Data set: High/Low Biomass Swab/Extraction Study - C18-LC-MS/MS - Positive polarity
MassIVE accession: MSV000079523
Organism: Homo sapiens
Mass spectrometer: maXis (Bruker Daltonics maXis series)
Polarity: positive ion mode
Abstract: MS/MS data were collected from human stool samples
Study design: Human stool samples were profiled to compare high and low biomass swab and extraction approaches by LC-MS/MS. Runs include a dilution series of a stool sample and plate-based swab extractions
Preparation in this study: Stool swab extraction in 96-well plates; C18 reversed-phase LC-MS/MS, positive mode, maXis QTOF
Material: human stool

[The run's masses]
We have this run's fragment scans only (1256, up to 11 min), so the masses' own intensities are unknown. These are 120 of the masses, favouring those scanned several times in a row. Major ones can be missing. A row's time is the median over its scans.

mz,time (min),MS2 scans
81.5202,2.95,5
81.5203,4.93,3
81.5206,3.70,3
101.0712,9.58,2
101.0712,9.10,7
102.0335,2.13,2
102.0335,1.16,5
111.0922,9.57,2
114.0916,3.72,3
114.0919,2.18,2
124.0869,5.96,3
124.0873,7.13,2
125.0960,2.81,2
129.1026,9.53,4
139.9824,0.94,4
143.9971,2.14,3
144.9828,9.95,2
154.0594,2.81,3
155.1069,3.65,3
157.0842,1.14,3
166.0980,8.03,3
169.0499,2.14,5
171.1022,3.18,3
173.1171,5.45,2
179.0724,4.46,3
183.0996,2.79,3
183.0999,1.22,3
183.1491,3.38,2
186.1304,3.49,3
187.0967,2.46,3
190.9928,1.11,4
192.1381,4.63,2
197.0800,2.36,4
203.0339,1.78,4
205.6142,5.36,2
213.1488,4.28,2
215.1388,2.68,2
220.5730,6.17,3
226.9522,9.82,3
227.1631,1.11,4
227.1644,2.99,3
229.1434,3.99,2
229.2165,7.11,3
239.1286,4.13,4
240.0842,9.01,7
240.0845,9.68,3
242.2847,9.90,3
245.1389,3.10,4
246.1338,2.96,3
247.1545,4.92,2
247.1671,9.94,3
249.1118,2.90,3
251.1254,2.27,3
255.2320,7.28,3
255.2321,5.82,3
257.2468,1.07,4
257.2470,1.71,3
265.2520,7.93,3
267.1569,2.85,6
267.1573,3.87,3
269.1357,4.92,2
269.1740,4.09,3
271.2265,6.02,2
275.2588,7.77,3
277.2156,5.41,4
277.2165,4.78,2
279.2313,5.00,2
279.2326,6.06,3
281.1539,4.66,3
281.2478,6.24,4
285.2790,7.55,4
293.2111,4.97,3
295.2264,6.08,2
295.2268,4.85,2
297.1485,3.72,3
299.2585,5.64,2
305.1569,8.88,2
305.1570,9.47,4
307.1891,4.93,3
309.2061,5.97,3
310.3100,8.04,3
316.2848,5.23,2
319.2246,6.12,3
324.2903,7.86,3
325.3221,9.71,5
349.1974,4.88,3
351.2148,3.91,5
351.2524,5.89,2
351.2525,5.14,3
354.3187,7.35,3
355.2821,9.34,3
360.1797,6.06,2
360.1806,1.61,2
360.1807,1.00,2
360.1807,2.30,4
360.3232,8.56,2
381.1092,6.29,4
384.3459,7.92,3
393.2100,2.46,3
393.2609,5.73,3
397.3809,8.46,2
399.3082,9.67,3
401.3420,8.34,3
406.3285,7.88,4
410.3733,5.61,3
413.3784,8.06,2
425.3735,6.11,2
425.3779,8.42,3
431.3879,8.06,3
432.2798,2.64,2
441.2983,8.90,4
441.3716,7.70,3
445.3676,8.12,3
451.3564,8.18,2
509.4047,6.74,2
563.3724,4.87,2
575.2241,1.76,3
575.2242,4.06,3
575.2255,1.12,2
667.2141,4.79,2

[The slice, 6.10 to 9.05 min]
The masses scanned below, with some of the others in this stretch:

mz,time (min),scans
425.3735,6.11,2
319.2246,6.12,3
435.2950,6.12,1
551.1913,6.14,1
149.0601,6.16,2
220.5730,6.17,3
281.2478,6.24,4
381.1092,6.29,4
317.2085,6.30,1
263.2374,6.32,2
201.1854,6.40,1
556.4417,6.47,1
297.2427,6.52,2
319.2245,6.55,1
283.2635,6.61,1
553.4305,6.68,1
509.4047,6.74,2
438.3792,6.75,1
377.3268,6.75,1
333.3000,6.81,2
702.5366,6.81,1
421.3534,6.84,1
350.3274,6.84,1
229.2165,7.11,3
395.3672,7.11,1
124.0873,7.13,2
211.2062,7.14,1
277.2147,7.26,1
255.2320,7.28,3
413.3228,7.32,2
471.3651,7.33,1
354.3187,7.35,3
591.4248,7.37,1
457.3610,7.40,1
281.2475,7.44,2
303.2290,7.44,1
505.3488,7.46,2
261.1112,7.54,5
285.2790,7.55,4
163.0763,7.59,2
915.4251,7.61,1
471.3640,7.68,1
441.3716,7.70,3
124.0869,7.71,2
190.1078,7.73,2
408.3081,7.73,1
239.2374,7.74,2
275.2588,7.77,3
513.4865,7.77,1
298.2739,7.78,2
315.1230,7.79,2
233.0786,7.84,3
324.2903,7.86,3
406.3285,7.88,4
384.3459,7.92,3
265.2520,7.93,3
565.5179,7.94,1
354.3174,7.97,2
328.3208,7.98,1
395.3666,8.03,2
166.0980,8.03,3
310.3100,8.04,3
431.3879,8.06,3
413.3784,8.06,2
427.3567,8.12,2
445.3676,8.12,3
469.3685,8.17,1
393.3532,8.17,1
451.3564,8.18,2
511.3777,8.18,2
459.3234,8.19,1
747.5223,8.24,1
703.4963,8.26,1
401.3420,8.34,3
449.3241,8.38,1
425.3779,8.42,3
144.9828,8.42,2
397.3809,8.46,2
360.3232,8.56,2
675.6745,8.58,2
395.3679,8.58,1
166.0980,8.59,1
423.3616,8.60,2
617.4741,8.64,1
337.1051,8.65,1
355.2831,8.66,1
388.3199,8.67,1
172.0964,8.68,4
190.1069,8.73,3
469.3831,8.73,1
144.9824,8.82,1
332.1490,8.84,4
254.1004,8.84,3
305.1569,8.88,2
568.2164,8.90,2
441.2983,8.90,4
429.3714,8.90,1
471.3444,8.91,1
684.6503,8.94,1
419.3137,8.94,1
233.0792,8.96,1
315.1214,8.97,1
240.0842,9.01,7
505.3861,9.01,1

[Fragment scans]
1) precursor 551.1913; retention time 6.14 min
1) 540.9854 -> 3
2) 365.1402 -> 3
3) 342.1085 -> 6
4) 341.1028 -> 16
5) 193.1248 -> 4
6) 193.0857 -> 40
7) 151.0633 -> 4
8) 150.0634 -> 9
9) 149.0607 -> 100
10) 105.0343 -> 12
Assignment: Assigned ions: 193.0857 C11H13O3+, 149.0607 C9H9O2+. Likely formula C30H30O10 ([M+H]+, ion C30H31O10+). Confidence 0.95. Likely class: Benzene and substituted derivatives.
Candidates for C30H30O10 [M+H]+, with the chance of each: O=C(OCCOCCOC(=O)c1ccccc1C(=O)OCCOCCOC(=O)c1ccccc1)c1ccccc1 (in silico), p=22%; not listed, p=78%

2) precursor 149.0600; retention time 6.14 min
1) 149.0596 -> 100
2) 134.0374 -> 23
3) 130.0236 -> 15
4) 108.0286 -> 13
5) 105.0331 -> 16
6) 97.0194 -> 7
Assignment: The ion is C9H9O2+. Possibly formed in the source. Confidence 0.99.

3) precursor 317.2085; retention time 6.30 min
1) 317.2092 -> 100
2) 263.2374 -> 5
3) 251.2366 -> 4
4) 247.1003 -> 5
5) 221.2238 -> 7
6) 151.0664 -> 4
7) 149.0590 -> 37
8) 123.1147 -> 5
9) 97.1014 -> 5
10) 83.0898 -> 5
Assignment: The ion is C18H30NaO3+. This ion alone may not settle the call. Confidence 0.96.

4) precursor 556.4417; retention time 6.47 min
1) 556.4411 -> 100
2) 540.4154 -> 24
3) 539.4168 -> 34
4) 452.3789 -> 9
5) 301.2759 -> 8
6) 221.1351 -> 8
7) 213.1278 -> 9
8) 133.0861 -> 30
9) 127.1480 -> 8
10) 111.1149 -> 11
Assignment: Neutral losses: NH3 to 539.4168. Fragments: 540.4154 C27H58NO9+, 539.4168 C28H59O9+, 213.1278 C15H17O+, 133.0861 C6H13O3+. Best ion formula, uncertain: C28H62NO9+. Confidence 0.90.

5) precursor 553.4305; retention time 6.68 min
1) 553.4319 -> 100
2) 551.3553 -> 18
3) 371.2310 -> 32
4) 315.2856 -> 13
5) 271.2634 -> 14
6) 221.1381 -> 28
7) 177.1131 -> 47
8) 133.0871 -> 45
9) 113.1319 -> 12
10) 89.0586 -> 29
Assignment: Assigned product ions: 371.2310 C16H35O9+, 177.1131 C8H17O4+, 133.0871 C6H13O3+. Likely formula C29H60O9 ([M+H]+, ion C29H61O9+). Confidence 0.93. Likely class: Organooxygen compounds.
Candidates for C29H60O9 [M+H]+, with the chance of each: CCCCCCCCCCCCCOCCOCCOCCOCCOCCOCCOCCOCCO, p=36%; CC(C)CCCCCCCCCCOCCOCCOCCOCCOCCOCCOCCOCCO, p=5%; not listed, p=59%

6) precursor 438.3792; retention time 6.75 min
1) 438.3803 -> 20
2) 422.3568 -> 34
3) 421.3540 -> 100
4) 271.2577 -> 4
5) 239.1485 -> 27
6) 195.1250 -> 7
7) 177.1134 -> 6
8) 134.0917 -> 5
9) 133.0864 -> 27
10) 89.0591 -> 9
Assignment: Fragment formulas: 421.3540 C23H49O6+, 239.1485 C10H23O6+. Likely formula C23H48O6 ([M+NH4]+, ion C23H52NO6+). Confidence 0.95. Likely class: Organooxygen compounds.
Candidates for C23H48O6 [M+NH4]+, with the chance of each: 2-[2-[2-[2-(2-tridecoxyethoxy)ethoxy]ethoxy]ethoxy]ethanol, CCCCCCCCCCCCCOCCOCCOCCOCCOCCO, p=37%; CCCCCCCCCCC(C)COCCOCCOCCOCCOCCO (in silico), p=3%; not listed, p=60%

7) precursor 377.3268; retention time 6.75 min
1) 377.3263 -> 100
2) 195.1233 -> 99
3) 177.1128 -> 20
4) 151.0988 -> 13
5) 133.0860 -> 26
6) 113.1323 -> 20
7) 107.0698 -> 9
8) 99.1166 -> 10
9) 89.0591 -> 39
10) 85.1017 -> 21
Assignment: Fragment formulas: 195.1233 C8H19O5+, 113.1323 C8H17+, 85.1017 C6H13+. Likely formula C21H44O5 ([M+H]+, ion C21H45O5+). Confidence 0.94. Likely class: Organooxygen compounds.
Candidates for C21H44O5 [M+H]+, with the chance of each: 2-[2-[2-(2-tridecoxyethoxy)ethoxy]ethoxy]ethanol, CCCCCCCCCCCCCOCCOCCOCCOCCO, p=43%; 2-[2-[2-[2-(11-methyldodecoxy)ethoxy]ethoxy]ethoxy]ethanol, CC(C)CCCCCCCCCCOCCOCCOCCOCCO, p=5%; not listed, p=52%

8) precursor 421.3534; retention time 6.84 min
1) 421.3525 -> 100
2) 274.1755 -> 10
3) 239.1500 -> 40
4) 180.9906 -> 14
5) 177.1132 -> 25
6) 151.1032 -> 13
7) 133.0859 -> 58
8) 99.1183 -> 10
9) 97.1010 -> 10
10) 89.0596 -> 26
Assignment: Fragment formulas: 239.1500 C10H23O6+, 97.1010 C7H13+. Likely formula C23H48O6 ([M+H]+, ion C23H49O6+). Confidence 0.79. Likely class: Organooxygen compounds.

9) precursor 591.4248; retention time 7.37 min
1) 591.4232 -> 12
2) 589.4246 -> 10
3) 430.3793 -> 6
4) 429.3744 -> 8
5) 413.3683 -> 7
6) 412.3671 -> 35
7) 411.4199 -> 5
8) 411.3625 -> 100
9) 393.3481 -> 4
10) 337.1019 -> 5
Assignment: Assigned ions: 429.3744 C29H49O2+, 411.4199 C27H55O2+, 411.3625 C29H47O+. Likely formula C35H58O7 ([M+H]+, ion C35H59O7+). Confidence 0.91.
Candidates for C35H58O7 [M+H]+, with the chance of each: CCC(CCC(C)C1CCC2C3C(=O)C=C4CC(OC5OC(CO)C(O)C(O)C5O)CCC4(C)C3CCC12C)C(C)C, p=47%; not listed, p=53%

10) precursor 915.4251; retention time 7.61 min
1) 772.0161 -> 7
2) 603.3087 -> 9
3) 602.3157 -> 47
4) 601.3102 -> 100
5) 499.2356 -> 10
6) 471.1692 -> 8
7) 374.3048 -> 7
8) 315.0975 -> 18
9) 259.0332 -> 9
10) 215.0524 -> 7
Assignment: Best ion formula, uncertain: C44H67O20+. Confidence 0.55.

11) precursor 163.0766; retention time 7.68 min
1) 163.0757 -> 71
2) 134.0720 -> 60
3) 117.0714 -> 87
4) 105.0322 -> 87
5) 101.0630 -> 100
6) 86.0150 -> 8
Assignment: Neutral losses: CH2O2 to 117.0714. Fragments: 117.0714 C9H9+, 105.0322 C7H5O+. Likely formula C10H10O2 ([M+H]+, ion C10H11O2+). Confidence 0.79.
Candidates for C10H10O2 [M+H]+, with the chance of each: Benzoylacetone, CC(=O)CC(=O)c1ccccc1, p=25%; 2-phenylprop-1-enyl formate, CC(=COC=O)c1ccccc1, p=7%; not listed, p=68%

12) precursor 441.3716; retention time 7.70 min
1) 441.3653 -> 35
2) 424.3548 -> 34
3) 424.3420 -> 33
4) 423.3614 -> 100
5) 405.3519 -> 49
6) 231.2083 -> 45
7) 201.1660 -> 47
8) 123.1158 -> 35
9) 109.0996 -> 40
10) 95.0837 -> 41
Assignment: Neutral losses: H2O to 423.3614, 2 H2O to 405.3519. The ion is C30H49O2+. A better scan would help confirm this. Some main peaks are unassigned, so the spectrum may be mixed.

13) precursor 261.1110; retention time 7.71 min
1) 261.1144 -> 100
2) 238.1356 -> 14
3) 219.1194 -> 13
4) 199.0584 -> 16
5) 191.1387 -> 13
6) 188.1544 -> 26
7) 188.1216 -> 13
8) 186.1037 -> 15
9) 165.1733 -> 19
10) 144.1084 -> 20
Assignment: No confident match or formula.

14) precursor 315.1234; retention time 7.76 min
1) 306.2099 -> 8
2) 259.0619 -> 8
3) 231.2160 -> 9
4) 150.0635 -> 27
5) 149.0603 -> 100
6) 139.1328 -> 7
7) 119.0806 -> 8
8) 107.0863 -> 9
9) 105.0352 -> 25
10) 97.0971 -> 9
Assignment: Peaks explained: 259.0619 C14H11O5+, 149.0603 C9H9O2+, 107.0863 C8H11+. Tentatively Diethylene glycol dibenzoate, O=C(OCCOCCOC(=O)c1ccccc1)c1ccccc1 or a related isomer (C18H18O5, [M+H]+). Confidence 0.57.
Candidates for C18H18O5 [M+H]+, with the chance of each: Diethylene glycol dibenzoate, O=C(OCCOCCOC(=O)c1ccccc1)c1ccccc1, p=49%; not listed, p=51%

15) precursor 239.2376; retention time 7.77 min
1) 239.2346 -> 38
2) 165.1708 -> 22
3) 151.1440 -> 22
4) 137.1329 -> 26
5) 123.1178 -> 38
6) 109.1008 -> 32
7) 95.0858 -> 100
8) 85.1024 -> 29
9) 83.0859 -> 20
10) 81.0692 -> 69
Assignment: Best ion formula, uncertain: C16H31O+. Confidence 0.85.

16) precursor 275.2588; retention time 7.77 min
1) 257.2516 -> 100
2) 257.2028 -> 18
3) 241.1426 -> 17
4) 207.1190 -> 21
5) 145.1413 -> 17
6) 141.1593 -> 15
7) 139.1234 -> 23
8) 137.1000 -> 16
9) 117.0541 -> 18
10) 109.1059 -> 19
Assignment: Best ion formula, uncertain: C16H35O3+. A better scan would help confirm this. Some main peaks are unassigned, so the spectrum may be mixed.

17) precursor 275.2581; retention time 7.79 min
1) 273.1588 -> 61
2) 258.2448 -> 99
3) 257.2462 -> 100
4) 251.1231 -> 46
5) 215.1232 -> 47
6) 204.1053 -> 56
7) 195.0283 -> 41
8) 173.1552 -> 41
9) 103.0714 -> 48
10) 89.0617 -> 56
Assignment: Neutral losses: H2O to 257.2462. Best ion formula, uncertain: C16H35O3+. This ion alone may not settle the call. Some main peaks are unassigned, so the spectrum may be mixed.

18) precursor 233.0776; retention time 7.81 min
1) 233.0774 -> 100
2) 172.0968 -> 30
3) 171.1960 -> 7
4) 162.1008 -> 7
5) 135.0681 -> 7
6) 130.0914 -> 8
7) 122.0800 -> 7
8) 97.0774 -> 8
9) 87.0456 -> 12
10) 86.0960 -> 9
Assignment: By mass alone: 122.0800 C4H12NO3+, 97.0774 C5H9N2+, 87.0456 C4H7O2+, 86.0960 C5H12N+. Possible markers: 86.0960 (leucine or isoleucine immonium).

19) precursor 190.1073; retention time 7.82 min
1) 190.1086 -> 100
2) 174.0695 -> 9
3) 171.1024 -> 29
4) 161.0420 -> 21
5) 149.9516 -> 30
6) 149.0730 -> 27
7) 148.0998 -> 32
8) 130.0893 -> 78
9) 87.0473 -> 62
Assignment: Best ion formula, uncertain: C8H16NO4+. A better scan would help confirm this. Some main peaks are unassigned, so the spectrum may be mixed.

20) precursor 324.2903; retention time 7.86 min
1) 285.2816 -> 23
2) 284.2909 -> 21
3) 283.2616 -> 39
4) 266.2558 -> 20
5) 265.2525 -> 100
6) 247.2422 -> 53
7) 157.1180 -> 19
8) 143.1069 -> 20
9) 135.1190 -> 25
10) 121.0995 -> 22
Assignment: Assigned product ions: 265.2525 C18H33O+, 247.2422 C18H31+. Best ion formula, uncertain: C20H38NO2+. Confidence 0.89.

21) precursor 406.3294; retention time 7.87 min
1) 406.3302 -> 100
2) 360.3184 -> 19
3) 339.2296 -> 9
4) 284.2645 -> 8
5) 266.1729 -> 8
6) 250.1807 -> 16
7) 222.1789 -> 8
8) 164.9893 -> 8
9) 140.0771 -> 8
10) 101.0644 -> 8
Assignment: Best ion formula, uncertain: C23H45NNaO3+. This ion alone may not settle the call.

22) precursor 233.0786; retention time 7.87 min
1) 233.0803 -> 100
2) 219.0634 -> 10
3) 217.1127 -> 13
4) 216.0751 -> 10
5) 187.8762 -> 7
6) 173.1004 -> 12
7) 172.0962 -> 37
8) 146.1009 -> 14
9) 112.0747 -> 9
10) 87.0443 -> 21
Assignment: By mass alone: 87.0443 C4H7O2+.

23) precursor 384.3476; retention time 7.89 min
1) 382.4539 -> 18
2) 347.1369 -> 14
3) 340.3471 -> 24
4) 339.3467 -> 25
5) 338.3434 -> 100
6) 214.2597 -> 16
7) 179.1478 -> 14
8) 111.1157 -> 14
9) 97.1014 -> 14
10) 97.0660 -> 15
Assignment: Neutral losses: CH2O2 to 338.3434. Peaks explained: 338.3434 C22H44NO+, 97.0660 C6H9O+. The ion is C23H46NO3+. Some main peaks are unassigned, so the spectrum may be mixed.

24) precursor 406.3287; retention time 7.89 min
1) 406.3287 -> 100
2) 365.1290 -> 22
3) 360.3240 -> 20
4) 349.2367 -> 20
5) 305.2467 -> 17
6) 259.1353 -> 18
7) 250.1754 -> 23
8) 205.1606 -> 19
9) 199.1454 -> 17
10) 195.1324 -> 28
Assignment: Neutral losses: CH2O2 to 360.3240. Best ion formula, uncertain: C23H45NNaO3+. This ion alone may not settle the call.

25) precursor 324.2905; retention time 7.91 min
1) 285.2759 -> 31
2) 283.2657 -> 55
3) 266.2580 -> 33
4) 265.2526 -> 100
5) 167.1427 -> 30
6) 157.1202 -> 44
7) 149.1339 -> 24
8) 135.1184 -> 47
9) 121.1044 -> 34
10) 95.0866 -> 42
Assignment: Fragments: 283.2657 C18H35O2+, 265.2526 C18H33O+, 135.1184 C10H15+. Best ion formula, uncertain: C20H38NO2+.

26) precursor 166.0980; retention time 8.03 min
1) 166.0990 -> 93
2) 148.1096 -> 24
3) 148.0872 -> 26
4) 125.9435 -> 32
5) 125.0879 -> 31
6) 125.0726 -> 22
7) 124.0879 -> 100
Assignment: Peaks explained: 148.0872 C8H10N3+, 125.0726 C6H9N2O+, 124.0879 C6H10N3+. Likely formula C8H11N3O ([M+H]+, ion C8H12N3O+). Confidence 0.96. Likely class: Organonitrogen compounds.
Candidates for C8H11N3O [M+H]+, with the chance of each: N-(4,6-dimethylpyrimidin-2-yl)acetamide, CC(=O)Nc1nc(C)cc(C)n1, p=5%; N-(2,5-dimethylpyrimidin-4-yl)acetamide, CC(=O)Nc1nc(C)ncc1C (in silico), p=5%; not listed, p=90%

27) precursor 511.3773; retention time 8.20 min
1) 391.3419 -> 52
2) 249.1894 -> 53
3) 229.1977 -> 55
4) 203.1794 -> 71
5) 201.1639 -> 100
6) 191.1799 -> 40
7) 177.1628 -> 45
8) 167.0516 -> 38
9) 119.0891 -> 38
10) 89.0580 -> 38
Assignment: Peaks explained: 203.1794 C15H23+, 201.1639 C15H21+, 191.1799 C14H23+, 177.1628 C13H21+. Best ion formula, uncertain: C33H51O4+. Some main peaks are unassigned, so the spectrum may be mixed.

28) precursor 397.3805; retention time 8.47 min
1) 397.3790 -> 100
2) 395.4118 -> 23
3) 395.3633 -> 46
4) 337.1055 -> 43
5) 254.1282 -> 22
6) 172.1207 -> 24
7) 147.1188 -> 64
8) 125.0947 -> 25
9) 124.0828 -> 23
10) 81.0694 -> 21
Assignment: No confident match or formula.

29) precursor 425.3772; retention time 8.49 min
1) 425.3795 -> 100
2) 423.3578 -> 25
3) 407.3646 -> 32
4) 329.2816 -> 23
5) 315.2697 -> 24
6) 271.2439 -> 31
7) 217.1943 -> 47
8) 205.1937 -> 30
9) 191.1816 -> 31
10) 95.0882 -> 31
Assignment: Fragments: 407.3646 C30H47+, 271.2439 C20H31+, 217.1943 C16H25+, 205.1937 C15H25+. The ion is C30H49O+. Confidence 0.99. Likely class: Prenol lipids.

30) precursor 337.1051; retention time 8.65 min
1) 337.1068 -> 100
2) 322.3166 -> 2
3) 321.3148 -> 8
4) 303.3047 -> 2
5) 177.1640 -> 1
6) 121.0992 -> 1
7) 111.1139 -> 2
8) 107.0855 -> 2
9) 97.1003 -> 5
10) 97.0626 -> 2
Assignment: Best ion formula, uncertain: C18H18NaO5+. This ion alone may not settle the call.

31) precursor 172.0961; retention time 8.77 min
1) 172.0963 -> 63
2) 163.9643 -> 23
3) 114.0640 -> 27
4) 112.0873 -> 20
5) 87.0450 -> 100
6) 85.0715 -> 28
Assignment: The ion is C8H14NO3+. A better scan would help confirm this. Confidence 0.92.

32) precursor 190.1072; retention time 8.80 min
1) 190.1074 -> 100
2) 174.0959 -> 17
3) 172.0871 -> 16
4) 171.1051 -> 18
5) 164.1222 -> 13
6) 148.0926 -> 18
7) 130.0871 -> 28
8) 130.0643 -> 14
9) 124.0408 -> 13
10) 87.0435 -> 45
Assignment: Neutral losses: C2H4O2 to 130.0871. Assigned ions: 130.0871 C6H12NO2+, 124.0408 C6H6NO2+, 87.0435 C4H7O2+. Best ion formula, uncertain: C8H16NO4+.

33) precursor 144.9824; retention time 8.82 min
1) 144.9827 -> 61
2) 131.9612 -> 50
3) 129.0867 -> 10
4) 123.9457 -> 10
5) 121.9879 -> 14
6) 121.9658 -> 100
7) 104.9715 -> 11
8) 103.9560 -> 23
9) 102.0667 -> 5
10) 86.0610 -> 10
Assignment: Reads as inorganic or metal-containing ion. Confidence 0.80.

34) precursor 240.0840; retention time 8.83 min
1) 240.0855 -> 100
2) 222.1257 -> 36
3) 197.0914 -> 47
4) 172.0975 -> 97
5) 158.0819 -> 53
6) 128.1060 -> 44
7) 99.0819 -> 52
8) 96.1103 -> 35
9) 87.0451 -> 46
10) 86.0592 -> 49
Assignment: By mass alone: 99.0819 C6H11O+, 87.0451 C4H7O2+, 86.0592 C4H8NO+.

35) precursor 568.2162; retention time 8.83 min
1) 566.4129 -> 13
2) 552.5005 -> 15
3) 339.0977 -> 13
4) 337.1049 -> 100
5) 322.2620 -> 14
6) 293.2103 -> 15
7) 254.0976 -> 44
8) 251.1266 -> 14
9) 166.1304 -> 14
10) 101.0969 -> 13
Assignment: Tentative formulas, best first: C28H35NNaO10+, score 0.09.

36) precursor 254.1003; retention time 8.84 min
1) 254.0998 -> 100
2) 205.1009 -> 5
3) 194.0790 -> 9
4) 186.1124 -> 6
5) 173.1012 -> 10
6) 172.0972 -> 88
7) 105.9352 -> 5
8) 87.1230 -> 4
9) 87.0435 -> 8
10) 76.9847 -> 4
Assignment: Neutral losses: C2H4O2 to 194.0790. Tentatively 2-[acetyl(2-acetyloxyethyl)amino]ethyl acetate, CC(=O)OCCN(CCOC(C)=O)C(C)=O (C10H17NO5, [M+Na]+). Confidence 0.53. Likely class: Carboxylic acids and derivatives. A better scan would help confirm this.
Candidates for C10H17NO5 [M+Na]+, with the chance of each: 2-[acetyl(2-acetyloxyethyl)amino]ethyl acetate, CC(=O)OCCN(CCOC(C)=O)C(C)=O, p=53%; not listed, p=47%

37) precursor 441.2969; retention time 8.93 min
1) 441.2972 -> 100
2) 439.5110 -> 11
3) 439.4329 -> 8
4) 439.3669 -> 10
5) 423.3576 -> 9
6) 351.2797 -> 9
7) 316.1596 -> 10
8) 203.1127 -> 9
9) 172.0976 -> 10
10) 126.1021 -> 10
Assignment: Best ion formula, uncertain: C26H42NaO4+. This ion alone may not settle the call.

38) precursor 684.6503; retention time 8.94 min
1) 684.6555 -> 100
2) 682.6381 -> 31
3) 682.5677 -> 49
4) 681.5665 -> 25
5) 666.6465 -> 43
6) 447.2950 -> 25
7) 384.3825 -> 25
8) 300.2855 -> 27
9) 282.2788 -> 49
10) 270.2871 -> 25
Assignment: Fragments: 384.3825 C24H50NO2+, 282.2788 C18H36NO+. Best ion formula, uncertain: C42H86NO5+.

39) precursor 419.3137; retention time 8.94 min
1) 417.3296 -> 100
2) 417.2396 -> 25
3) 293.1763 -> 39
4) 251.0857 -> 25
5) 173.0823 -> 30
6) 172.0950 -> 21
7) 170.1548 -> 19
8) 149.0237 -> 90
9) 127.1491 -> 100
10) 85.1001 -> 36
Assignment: The ion is C26H43O4+. A better scan would help confirm this. Some main peaks are unassigned, so the spectrum may be mixed.

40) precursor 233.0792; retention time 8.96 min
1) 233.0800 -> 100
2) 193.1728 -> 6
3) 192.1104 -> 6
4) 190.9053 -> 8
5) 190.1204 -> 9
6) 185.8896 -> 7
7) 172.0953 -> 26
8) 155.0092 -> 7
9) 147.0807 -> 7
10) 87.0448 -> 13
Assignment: By mass alone: 87.0448 C4H7O2+.

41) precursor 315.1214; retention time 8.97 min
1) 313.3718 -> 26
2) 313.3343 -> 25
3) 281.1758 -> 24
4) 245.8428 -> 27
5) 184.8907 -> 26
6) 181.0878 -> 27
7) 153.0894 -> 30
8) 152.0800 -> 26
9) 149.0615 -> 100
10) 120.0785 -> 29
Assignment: Best ion formula, uncertain: C18H19O5+. A better scan would help confirm this. Some main peaks are unassigned, so the spectrum may be mixed.

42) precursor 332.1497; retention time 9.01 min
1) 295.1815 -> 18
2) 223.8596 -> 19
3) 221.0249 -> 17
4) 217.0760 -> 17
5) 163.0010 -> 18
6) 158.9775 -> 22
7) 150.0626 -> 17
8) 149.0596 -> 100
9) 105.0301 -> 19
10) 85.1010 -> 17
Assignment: Fragments: 149.0596 C9H9O2+, 85.1010 C6H13+. Best ion formula, uncertain: C18H22NO5+.

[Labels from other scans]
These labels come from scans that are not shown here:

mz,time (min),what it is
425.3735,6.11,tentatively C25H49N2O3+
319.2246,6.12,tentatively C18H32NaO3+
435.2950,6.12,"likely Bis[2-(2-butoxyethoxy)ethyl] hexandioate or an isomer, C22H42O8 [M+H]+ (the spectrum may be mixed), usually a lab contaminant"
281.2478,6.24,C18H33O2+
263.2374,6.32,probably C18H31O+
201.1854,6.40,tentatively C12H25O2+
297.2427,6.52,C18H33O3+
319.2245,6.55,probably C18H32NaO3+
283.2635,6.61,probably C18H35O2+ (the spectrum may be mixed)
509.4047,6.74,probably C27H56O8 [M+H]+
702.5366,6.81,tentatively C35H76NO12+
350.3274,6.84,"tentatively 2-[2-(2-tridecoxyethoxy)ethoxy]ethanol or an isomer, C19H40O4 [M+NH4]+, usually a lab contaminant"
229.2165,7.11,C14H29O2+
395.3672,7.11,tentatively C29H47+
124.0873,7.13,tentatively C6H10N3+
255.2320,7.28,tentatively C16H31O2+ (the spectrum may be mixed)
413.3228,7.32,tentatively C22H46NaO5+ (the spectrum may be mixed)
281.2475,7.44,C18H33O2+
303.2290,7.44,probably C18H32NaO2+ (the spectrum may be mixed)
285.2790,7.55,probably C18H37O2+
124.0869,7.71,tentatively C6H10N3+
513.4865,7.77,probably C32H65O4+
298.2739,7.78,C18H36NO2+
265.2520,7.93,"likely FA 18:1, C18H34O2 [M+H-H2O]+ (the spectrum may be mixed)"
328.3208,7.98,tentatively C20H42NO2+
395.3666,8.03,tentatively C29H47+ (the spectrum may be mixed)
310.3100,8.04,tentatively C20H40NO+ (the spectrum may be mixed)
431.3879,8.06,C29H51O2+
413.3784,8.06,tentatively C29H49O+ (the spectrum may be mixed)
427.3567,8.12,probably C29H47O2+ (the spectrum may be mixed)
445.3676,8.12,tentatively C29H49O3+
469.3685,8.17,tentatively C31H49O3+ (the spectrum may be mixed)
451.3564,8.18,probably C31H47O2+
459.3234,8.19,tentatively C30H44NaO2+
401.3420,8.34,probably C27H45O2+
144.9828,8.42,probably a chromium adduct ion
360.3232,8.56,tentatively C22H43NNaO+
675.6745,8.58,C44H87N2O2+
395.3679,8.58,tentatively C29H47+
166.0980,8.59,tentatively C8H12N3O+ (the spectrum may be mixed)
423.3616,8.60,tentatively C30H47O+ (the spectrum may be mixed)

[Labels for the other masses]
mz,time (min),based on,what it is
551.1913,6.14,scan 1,probably C30H30O10 [M+H]+
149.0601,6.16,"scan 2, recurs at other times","C9H9O2+ (perhaps background, or a peak's tail)"
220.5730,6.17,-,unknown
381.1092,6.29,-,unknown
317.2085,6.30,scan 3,probably C18H30NaO3+
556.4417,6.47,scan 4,tentatively C28H62NO9+
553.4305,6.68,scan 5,probably C29H60O9 [M+H]+
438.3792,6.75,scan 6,probably C23H48O6 [M+NH4]+
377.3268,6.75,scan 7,probably C21H44O5 [M+H]+
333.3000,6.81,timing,"probably [M+H]+ of the molecule that gives 350.3274 (tentatively 2-[2-(2-tridecoxyethoxy)ethoxy]ethanol or an isomer), usually a lab contaminant"
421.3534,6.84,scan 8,probably C23H48O6 [M+H]+
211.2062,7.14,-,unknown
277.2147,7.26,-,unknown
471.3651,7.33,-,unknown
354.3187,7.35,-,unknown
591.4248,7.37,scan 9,probably C35H58O7 [M+H]+
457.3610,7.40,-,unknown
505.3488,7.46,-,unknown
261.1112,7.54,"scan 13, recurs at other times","unknown (perhaps background, or a peak's tail)"
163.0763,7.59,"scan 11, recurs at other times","probably C10H10O2 [M+H]+ (perhaps background, or a peak's tail)"
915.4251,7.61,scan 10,tentatively C44H67O20+
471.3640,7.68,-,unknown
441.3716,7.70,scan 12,probably C30H49O2+ (the spectrum may be mixed)
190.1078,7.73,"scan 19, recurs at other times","tentatively C8H16NO4+ (the spectrum may be mixed) (perhaps background, or a peak's tail)"
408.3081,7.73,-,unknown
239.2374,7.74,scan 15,tentatively C16H31O+
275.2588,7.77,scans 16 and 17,tentatively C16H35O3+ (the spectrum may be mixed)
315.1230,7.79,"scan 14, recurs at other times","tentatively Diethylene glycol dibenzoate or an isomer, C18H18O5 [M+H]+, usually a lab contaminant (perhaps background, or a peak's tail)"
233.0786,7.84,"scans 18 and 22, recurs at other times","unknown (perhaps background, or a peak's tail)"
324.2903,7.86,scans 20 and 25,tentatively C20H38NO2+
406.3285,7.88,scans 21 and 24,tentatively C23H45NNaO3+
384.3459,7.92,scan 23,probably C23H46NO3+ (the spectrum may be mixed)
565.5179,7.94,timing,probably [2M+H]+ of the molecule that gives 265.2520 (likely FA 18:1)
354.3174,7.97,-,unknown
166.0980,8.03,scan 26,probably C8H11N3O [M+H]+
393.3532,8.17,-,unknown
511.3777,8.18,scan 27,tentatively C33H51O4+ (the spectrum may be mixed)
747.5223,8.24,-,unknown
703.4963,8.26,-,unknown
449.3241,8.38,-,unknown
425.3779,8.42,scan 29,C30H49O+
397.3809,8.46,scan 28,unknown
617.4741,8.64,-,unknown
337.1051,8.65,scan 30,tentatively C18H18NaO5+
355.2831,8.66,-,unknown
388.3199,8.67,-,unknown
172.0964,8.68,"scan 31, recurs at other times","probably C8H14NO3+ (perhaps background, or a peak's tail)"
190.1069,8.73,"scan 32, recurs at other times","tentatively C8H16NO4+ (perhaps background, or a peak's tail)"
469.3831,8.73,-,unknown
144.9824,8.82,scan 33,probably an inorganic or metal-containing ion
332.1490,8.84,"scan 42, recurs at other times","tentatively C18H22NO5+ (perhaps background, or a peak's tail)"
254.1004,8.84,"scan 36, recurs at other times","tentatively 2-[acetyl(2-acetyloxyethyl)amino]ethyl acetate, C10H17NO5 [M+Na]+, usually a lab contaminant (perhaps background, or a peak's tail)"
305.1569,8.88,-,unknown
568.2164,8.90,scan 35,unknown
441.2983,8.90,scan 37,tentatively C26H42NaO4+
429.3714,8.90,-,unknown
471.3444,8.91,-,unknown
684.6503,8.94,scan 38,tentatively C42H86NO5+
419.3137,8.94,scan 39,probably C26H43O4+ (the spectrum may be mixed)
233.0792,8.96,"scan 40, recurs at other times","unknown (perhaps background, or a peak's tail)"
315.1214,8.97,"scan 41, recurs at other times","tentatively C18H19O5+ (the spectrum may be mixed) (perhaps background, or a peak's tail)"
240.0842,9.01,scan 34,unknown
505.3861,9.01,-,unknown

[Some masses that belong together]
- At 6.84 min, 2 masses probably come from one molecule, tentatively 2-[2-(2-tridecoxyethoxy)ethoxy]ethanol or an isomer (C19H40O4), usually a lab contaminant: 350.3274 [M+NH4]+ and 333.3000 [M+H]+.
- At 7.93 min, 2 masses probably come from one molecule, likely FA 18:1 (C18H34O2): 265.2520 [M+H-H2O]+ and 565.5179 [2M+H]+.